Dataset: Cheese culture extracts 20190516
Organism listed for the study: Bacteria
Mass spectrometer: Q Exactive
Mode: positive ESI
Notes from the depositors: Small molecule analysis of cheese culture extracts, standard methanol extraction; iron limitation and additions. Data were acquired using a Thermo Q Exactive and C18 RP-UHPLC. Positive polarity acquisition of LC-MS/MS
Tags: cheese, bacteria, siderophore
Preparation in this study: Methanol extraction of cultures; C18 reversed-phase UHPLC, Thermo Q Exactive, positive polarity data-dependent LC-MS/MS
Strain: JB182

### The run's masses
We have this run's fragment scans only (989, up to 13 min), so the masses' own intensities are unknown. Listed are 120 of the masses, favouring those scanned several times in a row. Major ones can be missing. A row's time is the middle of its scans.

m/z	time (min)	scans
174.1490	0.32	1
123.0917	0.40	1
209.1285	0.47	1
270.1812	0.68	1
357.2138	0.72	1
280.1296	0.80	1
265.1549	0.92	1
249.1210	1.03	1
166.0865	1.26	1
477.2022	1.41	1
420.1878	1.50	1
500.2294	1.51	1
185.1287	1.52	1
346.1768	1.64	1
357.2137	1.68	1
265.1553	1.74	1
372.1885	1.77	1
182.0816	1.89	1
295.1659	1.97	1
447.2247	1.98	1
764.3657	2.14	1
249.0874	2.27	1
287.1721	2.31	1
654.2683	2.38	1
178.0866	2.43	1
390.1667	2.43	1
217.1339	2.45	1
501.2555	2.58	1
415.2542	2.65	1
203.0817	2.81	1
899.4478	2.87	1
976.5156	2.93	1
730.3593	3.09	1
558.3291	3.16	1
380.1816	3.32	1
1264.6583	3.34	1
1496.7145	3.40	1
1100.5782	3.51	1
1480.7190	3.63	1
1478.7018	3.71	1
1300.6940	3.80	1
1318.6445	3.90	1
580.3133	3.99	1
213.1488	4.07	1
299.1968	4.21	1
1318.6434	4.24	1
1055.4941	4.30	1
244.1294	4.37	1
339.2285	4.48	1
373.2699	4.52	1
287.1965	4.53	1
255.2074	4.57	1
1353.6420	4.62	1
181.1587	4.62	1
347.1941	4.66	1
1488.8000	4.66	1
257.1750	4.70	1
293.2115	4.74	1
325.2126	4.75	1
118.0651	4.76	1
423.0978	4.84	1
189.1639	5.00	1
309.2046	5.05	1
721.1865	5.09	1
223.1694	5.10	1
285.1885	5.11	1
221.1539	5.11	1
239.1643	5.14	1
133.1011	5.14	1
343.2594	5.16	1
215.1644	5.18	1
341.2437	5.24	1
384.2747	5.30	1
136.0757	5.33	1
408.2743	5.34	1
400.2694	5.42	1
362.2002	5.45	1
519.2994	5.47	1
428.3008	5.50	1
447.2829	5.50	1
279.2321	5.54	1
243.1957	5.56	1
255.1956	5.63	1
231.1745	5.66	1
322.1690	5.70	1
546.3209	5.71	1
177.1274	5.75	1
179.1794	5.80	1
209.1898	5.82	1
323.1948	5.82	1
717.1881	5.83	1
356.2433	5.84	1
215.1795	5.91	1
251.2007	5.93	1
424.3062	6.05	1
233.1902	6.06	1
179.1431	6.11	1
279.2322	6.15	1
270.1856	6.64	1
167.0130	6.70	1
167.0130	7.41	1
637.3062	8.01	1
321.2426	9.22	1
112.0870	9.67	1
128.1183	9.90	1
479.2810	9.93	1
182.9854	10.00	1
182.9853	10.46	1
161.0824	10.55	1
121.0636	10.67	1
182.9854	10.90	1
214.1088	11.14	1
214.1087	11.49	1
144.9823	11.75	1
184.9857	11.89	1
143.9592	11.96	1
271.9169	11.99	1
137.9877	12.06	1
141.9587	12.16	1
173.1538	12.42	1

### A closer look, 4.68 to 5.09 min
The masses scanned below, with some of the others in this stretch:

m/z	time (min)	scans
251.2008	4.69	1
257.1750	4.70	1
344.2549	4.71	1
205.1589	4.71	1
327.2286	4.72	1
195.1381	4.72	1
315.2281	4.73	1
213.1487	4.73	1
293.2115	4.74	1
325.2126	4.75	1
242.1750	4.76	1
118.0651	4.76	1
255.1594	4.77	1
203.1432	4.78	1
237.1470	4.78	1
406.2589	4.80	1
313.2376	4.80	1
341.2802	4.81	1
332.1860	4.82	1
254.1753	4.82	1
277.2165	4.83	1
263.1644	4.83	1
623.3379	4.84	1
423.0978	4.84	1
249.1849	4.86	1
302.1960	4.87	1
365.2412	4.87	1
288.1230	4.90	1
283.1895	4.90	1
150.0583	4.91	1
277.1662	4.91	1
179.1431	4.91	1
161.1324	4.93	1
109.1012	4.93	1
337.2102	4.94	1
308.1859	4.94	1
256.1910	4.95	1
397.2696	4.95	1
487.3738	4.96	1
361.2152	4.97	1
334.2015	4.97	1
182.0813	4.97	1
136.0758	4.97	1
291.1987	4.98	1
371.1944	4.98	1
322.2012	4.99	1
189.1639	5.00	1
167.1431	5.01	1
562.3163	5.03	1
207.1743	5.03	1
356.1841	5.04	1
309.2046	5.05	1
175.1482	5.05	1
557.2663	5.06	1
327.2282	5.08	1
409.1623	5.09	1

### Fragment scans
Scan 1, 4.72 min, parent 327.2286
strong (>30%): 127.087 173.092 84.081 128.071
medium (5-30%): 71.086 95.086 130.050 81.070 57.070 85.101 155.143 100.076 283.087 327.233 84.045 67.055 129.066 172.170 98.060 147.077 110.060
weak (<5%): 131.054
Assigned product ions: 173.092 C7H13N2O3+, 127.087 C6H11N2O+. Best ion formula, uncertain: C17H31N2O4+. (p = 0.53)

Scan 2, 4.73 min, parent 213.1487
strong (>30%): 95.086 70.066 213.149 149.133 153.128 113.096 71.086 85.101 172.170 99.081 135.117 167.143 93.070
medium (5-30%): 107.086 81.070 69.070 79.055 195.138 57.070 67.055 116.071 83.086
Losses from the precursor: H2O to 195.138, CH2O2 to 167.143, C2H4O2 to 153.128, CH2O2 + H2O to 149.133. Small ions: 153.128 C10H17O+, 149.133 C11H17+, 113.096 C7H13O+, 95.086 C7H11+, 71.086 C5H11+.

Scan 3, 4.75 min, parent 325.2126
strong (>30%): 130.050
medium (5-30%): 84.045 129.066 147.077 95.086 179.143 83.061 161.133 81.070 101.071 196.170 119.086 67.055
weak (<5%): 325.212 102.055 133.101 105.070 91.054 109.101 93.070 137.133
Peaks explained: 147.077 C5H11N2O3+, 130.050 C5H8NO3+, 129.066 C5H9N2O2+, 84.045 C4H6NO+. C17H29N2O4+; most likely C17H28N2O4 as [M+H]+. No structure assigned. (p = 0.86)

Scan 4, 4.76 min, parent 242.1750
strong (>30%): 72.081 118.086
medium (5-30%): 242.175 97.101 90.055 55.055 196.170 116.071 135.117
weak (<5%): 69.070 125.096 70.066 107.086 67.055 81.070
Assigned product ions: 118.086 C5H12NO2+, 72.081 C4H10N+. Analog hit: 3-hydroxylauroyl valine | CCCCCCCCCC(O)CC(=O)NC(C(=O)O)C(C)C | [M+H-H2O]+ | delta -56.0626 | -C4H8. Ion formula C13H24NO3+. The formula is firmer than the structure.

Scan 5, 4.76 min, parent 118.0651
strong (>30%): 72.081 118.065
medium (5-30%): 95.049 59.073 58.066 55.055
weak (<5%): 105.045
Composition C8H8N+; not identified further.

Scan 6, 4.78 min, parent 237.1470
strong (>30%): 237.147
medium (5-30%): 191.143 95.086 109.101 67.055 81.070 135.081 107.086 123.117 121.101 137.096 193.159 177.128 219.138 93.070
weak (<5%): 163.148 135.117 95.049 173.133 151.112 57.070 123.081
Best ion formula, uncertain: C12H22NaO3+. The call may need more than this one scan. (p = 0.72)

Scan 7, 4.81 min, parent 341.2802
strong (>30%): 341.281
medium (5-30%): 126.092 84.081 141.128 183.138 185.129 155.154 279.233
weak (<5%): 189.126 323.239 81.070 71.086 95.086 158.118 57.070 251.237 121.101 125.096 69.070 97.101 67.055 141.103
Assigned ions: 185.129 C9H17N2O2+, 183.138 C11H19O2+, 155.154 C9H19N2+, 141.128 C9H17O+, 126.092 C7H12NO+, 84.081 C5H10N+. Best ion formula, uncertain: C19H37N2O3+. (p = 0.54)

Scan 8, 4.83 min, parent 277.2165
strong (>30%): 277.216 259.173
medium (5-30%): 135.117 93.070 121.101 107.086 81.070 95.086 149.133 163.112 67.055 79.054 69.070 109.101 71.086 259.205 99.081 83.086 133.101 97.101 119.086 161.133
Losses from the precursor: H2O to 259.205. Assigned product ions: 135.117 C10H15+, 121.101 C9H13+, 107.086 C8H11+, 95.086 C7H11+, 93.070 C7H9+, 81.070 C6H9+. Composition C18H29O2+; not identified further. (p = 1.00) Class: Fatty Acyls.

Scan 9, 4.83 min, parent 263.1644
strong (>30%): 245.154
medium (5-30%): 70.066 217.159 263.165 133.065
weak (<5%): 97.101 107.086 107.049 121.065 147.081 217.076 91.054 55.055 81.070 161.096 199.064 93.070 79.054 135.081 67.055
Losses from the precursor: H2O to 245.154, CH2O2 to 217.159. Small ions: 70.066 C4H8N+.

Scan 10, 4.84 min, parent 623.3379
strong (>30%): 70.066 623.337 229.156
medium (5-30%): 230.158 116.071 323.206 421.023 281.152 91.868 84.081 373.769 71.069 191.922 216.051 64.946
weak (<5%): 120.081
[M+Na]+ of C27H48N6O9, probably deferrioxamine E, O=C1CCC(O)=NCCCCCN(O)C(=O)CCC(O)=NCCCCCN(O)C(=O)CCC(O)=NCCCCCN1O. (p = 0.83) Class: Macrolactams. This ion alone may not settle the call.

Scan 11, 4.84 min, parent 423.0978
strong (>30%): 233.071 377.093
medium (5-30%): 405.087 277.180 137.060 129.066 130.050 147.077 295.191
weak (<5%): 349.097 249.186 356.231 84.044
Losses from the precursor: H2O to 405.087, CH2O2 to 377.093. Formula candidates: C25H15N2O5+, score 0.89. The first would be C25H14N2O5 as [M+H]+. Under C25H15N2O5+: fragments: 405.087 C25H13N2O4+, 377.093 C24H13N2O3+, 233.071 C15H9N2O+.

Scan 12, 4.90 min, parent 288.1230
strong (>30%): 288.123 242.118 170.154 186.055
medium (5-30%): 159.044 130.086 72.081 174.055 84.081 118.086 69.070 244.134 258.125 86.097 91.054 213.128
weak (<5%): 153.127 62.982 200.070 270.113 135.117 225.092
Losses from the precursor: CH2O2 to 242.118. Assigned product ions: 242.118 C15H16NO2+, 186.055 C11H8NO2+. Tentatively 2-[(1,4-dioxonaphthalen-2-yl)amino]-4-methylpentanoic acid, CC(C)CC(NC1=CC(=O)c2ccccc2C1=O)C(=O)O or a related isomer (C16H17NO4, [M+H]+). (p = 0.66)

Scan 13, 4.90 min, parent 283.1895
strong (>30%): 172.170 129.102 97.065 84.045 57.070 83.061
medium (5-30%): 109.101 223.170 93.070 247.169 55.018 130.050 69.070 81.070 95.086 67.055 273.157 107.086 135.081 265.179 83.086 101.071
Losses from the precursor: H2O to 265.179, 2 H2O to 247.169, C2H4O2 to 223.170. Small ions: 172.170 C10H22NO+, 109.101 C8H13+, 97.065 C6H9O+, 83.061 C4H7N2+, 57.070 C4H9+.

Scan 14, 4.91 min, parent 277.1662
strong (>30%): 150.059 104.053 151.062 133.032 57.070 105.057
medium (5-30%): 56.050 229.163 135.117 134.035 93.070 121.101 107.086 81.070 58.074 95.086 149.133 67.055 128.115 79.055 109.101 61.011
Losses from the precursor: CH4S to 229.163. [M+H]+ of C13H25NO3S; probably Met-C8:0, CCCCCCCC(=O)NC(CCSC)C(=O)O or a near isomer. What was isolated is the M+1 isotope of that ion. (p = 0.70)

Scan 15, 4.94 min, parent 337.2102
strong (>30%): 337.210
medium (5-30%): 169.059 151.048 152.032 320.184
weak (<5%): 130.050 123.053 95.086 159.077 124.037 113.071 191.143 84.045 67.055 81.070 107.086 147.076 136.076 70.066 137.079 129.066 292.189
Losses from the precursor: NH3 to 320.184. Assigned product ions: 169.059 C5H10N2NaO3+, 152.032 C5H7NNaO3+, 151.048 C5H8N2NaO2+. Tentatively 5-amino-5-oxo-2-(undecanoylamino)pentanoic acid, CCCCCCCCCCC(=O)NC(CCC(N)=O)C(=O)O or a related isomer (C16H30N2O4, [M+Na]+). (p = 0.52).
Chance of each structure for C16H30N2O4 [M+Na]+:
  5-amino-5-oxo-2-(undecanoylamino)pentanoic acid, CCCCCCCCCCC(=O)NC(CCC(N)=O)C(=O)O 0.40
  none of these 0.60

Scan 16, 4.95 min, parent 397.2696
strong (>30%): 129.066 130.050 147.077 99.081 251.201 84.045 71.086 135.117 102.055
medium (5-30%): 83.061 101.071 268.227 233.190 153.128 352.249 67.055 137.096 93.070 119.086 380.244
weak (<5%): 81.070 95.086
Losses from the precursor: C5H7NO3 to 268.227. Fragments: 130.050 C5H8NO3+, 129.066 C5H9N2O2+. C21H37N2O5+; most likely C21H36N2O5 as [M+H]+. No structure assigned. (p = 0.77)

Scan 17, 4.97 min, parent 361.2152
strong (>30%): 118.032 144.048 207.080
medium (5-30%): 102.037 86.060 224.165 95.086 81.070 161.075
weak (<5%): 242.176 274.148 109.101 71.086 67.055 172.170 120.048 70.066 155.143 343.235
Small ions: 95.086 C7H11+, 86.060 C4H8NO+, 81.070 C6H9+. Formula candidates: C17H33N2O4S+, score 0.26.

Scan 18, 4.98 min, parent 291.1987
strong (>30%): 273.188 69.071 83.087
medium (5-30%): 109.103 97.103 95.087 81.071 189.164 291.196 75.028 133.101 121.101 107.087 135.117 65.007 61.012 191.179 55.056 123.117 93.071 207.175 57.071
Losses from the precursor: H2O to 273.188.

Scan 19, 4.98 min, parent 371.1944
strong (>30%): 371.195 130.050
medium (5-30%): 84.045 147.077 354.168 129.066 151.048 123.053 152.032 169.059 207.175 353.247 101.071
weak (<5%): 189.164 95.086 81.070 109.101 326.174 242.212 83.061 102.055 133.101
Losses from the precursor: NH3 to 354.168. Assigned product ions: 354.168 C19H25NNaO4+, 151.048 C5H8N2NaO2+, 147.077 C5H11N2O3+, 130.050 C5H8NO3+, 129.066 C5H9N2O2+, 84.045 C4H6NO+. Best ion formula, uncertain: C19H28N2NaO4+. (p = 0.54)

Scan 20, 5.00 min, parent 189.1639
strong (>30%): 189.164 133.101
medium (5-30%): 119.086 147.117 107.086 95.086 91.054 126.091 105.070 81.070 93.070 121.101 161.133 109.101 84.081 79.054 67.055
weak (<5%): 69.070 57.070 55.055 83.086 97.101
Losses from the precursor: C2H4 to 161.133, C3H6 to 147.117, C4H8 to 133.101, C5H8 to 121.101. Small ions: 147.117 C11H15+, 133.101 C10H13+, 119.086 C9H11+, 107.086 C8H11+, 95.086 C7H11+.

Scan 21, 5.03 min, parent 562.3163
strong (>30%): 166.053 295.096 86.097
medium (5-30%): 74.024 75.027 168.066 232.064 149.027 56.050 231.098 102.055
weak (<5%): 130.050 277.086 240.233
Small ions: 168.066 C8H10NO3+, 102.055 C4H8NO2+, 86.097 C5H12N+, 74.024 C2H4NO2+, 56.050 C3H6N+.

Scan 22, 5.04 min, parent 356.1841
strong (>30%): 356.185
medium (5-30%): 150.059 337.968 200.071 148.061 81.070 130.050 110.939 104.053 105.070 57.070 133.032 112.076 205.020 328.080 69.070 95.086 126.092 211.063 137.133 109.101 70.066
C19H27NNaO4+; most likely C19H27NO4 as [M+Na]+. No structure assigned. This ion alone may not settle the call. (p = 0.80)

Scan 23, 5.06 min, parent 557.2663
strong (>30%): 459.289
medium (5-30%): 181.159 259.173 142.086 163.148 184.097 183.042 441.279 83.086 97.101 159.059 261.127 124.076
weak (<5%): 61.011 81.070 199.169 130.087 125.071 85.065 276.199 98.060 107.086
Losses from the precursor: H3PO4 to 459.289. Small ions: 163.148 C12H19+, 142.086 C7H12NO2+, 124.076 C7H10NO+, 97.101 C7H13+, 83.086 C6H11+.

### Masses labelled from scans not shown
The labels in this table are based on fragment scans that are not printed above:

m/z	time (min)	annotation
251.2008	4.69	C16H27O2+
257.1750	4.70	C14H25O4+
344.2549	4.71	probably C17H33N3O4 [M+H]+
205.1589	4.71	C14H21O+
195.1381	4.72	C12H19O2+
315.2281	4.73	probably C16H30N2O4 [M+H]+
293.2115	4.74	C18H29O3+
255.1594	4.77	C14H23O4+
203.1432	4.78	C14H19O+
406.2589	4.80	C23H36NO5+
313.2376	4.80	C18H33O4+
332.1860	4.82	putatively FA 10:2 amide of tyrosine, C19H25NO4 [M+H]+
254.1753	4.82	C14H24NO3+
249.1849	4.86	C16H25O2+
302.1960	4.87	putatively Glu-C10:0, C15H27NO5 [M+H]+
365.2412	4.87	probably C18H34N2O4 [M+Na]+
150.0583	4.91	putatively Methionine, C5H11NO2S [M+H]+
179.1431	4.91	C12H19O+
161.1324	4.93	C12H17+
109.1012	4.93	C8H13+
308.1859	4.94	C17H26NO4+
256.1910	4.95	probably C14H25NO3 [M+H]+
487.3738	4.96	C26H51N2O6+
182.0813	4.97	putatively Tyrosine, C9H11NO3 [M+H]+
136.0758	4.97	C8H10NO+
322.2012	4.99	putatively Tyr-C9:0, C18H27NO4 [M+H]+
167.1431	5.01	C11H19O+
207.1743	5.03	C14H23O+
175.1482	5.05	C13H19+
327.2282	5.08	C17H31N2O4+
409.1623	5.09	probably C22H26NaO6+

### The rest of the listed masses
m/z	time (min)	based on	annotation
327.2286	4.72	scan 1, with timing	probably [M+H-NH3]+ of the molecule that gives 344.2549 (C17H33N3O4)
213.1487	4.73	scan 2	not assigned
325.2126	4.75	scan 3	probably C17H28N2O4 [M+H]+
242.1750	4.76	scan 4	C13H24NO3+
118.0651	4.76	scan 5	probably C8H8N+
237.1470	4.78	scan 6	tentatively C12H22NaO3+
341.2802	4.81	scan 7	tentatively C19H37N2O3+
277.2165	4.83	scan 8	C18H29O2+
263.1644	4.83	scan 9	not assigned
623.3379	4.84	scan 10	likely deferrioxamine E, C27H48N6O9 [M+Na]+
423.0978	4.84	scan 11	not assigned
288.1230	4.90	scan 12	tentatively 2-[(1,4-dioxonaphthalen-2-yl)amino]-4-methylpentanoic acid or an isomer, C16H17NO4 [M+H]+
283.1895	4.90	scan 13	not assigned
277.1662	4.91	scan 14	perhaps an isotope peak of C13H26NO3S+
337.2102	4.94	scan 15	tentatively 5-amino-5-oxo-2-(undecanoylamino)pentanoic acid or an isomer, C16H30N2O4 [M+Na]+
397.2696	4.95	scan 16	probably C21H36N2O5 [M+H]+
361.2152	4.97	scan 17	not assigned
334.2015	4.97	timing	probably [M+H]+ of the molecule that gives 356.1841 (C19H27NO4)
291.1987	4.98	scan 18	not assigned
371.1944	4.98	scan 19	tentatively C19H28N2NaO4+
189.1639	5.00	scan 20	not assigned
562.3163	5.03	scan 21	not assigned
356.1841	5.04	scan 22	probably C19H27NO4 [M+Na]+
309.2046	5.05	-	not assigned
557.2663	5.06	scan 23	not assigned

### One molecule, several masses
- At 4.71 min, 2 masses probably come from one molecule, C17H33N3O4: 344.2549 [M+H]+ and 327.2286 [M+H-NH3]+.
- At 5.04 min, 2 masses probably come from one molecule, C19H27NO4: 356.1841 [M+Na]+ and 334.2015 [M+H]+.